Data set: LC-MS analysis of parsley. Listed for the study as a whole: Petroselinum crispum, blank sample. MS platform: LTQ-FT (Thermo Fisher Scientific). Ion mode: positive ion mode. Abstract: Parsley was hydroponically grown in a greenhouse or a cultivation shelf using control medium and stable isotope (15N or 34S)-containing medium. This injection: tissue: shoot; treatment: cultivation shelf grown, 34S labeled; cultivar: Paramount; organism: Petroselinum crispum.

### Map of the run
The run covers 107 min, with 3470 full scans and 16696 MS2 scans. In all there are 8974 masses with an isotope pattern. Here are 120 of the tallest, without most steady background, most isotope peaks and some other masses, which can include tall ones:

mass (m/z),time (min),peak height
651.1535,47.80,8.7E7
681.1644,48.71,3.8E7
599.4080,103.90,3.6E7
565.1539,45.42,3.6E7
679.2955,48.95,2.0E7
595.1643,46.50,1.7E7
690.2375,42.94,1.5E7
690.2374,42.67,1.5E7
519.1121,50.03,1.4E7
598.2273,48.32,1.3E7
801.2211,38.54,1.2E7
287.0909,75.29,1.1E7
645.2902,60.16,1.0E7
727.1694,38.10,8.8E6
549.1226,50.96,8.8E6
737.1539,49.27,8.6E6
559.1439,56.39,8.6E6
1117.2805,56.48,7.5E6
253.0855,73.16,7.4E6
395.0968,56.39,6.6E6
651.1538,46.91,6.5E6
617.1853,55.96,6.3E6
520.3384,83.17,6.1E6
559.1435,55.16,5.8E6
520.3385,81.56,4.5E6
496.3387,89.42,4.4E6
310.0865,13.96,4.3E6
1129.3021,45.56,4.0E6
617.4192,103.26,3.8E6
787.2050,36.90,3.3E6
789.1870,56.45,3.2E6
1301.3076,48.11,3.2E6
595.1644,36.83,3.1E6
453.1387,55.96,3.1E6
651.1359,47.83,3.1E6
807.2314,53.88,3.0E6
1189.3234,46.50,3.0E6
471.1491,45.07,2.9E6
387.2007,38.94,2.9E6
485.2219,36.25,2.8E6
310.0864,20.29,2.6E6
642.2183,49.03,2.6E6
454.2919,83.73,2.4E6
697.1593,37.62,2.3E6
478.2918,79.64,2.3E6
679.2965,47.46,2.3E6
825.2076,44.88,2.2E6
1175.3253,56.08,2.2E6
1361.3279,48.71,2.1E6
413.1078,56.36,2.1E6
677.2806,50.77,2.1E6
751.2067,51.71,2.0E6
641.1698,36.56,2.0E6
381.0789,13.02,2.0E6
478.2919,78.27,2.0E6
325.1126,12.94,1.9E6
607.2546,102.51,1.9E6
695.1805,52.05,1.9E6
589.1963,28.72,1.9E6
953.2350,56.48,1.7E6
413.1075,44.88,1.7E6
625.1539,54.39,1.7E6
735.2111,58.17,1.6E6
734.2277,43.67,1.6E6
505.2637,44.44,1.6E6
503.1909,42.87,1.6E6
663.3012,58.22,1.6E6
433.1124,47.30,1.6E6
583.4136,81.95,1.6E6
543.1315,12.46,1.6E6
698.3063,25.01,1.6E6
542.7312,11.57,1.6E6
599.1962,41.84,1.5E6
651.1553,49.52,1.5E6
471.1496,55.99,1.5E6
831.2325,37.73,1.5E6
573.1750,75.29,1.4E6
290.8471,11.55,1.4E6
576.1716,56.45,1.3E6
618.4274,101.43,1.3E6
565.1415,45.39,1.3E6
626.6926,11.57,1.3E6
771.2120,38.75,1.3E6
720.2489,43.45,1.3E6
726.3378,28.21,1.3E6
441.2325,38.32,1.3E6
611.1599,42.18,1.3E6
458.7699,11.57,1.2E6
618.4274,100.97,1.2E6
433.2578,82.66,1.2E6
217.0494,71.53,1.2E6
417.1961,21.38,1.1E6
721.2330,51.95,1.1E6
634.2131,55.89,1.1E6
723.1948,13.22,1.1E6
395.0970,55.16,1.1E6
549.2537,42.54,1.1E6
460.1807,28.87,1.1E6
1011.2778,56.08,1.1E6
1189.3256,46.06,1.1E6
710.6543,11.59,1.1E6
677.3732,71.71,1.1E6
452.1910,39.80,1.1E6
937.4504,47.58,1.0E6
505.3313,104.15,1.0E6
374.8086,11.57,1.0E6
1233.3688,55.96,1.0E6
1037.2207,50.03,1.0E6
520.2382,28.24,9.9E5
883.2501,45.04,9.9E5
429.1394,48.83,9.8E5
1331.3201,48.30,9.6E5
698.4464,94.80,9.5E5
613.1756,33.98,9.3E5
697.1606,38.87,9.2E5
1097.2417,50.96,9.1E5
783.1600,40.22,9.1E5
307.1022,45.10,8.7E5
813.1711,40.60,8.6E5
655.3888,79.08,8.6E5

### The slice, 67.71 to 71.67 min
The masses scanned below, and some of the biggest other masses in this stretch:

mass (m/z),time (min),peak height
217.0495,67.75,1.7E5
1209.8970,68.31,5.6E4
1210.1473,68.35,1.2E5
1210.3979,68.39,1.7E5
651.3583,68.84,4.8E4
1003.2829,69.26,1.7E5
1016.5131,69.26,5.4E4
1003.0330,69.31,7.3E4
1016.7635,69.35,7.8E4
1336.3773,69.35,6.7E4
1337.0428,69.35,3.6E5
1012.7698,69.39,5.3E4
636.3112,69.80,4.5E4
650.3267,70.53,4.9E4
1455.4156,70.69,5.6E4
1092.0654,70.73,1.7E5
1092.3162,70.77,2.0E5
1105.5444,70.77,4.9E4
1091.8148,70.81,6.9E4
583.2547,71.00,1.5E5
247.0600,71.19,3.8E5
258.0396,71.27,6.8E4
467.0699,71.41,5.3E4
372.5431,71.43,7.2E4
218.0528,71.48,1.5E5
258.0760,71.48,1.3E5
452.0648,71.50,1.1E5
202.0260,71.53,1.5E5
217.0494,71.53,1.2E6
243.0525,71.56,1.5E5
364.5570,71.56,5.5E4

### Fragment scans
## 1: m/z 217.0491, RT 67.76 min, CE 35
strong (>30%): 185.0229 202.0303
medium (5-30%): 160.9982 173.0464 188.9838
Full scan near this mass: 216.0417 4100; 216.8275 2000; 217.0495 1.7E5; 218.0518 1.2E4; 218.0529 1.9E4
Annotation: Ion formula probably C12H9O4+. Some main peaks are unassigned, so the spectrum may be mixed.

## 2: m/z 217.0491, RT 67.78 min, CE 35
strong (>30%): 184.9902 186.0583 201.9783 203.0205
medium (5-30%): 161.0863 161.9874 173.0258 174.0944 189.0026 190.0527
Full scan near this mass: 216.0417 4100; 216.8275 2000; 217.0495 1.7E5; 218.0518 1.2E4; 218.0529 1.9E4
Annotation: Ion formula C12H9O4+; adduct and structure open. A better scan would help confirm this. Some main peaks are unassigned, so the spectrum may be mixed.

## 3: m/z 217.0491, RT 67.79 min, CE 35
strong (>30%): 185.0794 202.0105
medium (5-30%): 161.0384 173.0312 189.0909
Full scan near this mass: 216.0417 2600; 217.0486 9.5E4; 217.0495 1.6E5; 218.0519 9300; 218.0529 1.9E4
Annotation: Ion formula C12H9O4+; adduct and structure open. A better scan would help confirm this. Some main peaks are unassigned, so the spectrum may be mixed.

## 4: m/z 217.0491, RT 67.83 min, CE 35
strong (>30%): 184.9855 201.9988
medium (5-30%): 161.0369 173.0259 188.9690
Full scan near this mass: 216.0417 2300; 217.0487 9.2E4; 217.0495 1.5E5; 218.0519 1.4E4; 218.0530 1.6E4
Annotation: Ion formula C12H9O4+; adduct and structure open. A better scan would help confirm this. Some main peaks are unassigned, so the spectrum may be mixed.

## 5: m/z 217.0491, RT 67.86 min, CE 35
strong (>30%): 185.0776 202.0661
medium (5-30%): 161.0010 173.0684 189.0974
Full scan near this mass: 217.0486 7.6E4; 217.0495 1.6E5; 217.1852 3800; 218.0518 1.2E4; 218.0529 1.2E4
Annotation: Ion formula C12H9O4+; adduct and structure open. A better scan would help confirm this. Some main peaks are unassigned, so the spectrum may be mixed.

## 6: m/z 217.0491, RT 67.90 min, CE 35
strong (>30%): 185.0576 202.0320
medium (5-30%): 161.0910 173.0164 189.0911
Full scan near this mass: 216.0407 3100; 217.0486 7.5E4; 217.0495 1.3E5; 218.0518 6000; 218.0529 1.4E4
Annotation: Ion formula C12H9O4+; adduct and structure open. A better scan would help confirm this. Some main peaks are unassigned, so the spectrum may be mixed.

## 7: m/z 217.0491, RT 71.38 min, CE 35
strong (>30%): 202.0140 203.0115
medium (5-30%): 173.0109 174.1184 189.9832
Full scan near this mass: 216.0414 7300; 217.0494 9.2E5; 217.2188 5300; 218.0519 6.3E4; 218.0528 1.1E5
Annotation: Ion formula probably C12H9O4+. A better scan would help confirm this. Some main peaks are unassigned, so the spectrum may be mixed.

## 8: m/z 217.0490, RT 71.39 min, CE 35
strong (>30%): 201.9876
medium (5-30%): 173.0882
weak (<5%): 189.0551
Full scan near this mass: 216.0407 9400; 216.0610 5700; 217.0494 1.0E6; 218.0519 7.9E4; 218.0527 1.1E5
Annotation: Ion formula probably C12H9O4+. A better scan would help confirm this. Some main peaks are unassigned, so the spectrum may be mixed.

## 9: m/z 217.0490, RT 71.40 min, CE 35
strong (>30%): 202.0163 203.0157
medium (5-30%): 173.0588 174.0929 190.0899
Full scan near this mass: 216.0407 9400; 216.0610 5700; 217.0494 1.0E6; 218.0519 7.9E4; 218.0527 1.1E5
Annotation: Ion formula probably C12H9O4+. A better scan would help confirm this. Some main peaks are unassigned, so the spectrum may be mixed.

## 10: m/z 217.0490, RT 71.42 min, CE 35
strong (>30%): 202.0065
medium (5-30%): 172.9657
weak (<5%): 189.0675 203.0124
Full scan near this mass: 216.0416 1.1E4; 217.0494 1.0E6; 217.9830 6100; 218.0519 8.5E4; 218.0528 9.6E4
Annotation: Ion formula probably C12H9O4+. A better scan would help confirm this. Some main peaks are unassigned, so the spectrum may be mixed.

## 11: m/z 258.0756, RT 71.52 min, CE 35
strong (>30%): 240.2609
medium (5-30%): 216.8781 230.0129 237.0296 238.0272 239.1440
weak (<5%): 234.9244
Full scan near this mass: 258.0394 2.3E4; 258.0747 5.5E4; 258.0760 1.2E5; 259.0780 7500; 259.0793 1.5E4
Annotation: Ion formula probably C14H12NO4+. Another ion of the same compound would help confirm this. Some main peaks are unassigned, so the spectrum may be mixed.

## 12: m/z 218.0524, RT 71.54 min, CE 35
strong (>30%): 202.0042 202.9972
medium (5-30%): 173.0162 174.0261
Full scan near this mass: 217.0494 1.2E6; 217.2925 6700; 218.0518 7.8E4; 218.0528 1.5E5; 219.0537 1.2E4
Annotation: Ion formula probably C12H9O4+. What was isolated is the M+1 isotope of that ion.

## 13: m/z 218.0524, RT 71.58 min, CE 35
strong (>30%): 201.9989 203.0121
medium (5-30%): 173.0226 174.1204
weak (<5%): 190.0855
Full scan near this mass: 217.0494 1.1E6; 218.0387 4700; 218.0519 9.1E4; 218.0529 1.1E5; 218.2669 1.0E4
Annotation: Ion formula probably C12H9O4+. What was isolated is the M+1 isotope of that ion.

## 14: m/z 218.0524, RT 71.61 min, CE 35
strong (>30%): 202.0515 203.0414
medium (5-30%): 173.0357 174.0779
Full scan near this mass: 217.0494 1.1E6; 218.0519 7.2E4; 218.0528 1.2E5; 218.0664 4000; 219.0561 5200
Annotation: Ion formula probably C12H9O4+. What was isolated is the M+1 isotope of that ion.

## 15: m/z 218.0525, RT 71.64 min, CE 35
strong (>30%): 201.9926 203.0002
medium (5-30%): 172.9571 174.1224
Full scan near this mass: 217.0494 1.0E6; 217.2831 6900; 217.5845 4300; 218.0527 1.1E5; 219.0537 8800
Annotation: Ion formula probably C12H9O4+. What was isolated is the M+1 isotope of that ion.

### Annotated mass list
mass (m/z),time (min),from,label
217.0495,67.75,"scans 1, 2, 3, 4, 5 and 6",tentatively C12H9O4+ (the spectrum may be mixed)
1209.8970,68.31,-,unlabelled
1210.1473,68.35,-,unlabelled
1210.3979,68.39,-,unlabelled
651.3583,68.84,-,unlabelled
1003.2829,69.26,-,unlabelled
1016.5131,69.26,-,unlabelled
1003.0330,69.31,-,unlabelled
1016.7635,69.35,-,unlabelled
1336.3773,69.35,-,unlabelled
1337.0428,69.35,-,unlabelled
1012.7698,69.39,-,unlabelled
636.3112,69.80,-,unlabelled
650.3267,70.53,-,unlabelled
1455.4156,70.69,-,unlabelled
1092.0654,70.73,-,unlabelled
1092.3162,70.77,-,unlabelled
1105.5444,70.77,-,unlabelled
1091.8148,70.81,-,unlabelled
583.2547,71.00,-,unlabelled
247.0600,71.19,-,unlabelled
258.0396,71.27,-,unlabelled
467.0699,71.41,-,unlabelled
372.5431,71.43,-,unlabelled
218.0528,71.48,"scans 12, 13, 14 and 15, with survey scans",probably an isotope peak of 217.0494
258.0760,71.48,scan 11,tentatively C14H12NO4+ (the spectrum may be mixed)
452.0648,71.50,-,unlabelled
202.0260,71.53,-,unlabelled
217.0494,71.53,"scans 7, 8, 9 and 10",tentatively C12H9O4+ (the spectrum may be mixed)
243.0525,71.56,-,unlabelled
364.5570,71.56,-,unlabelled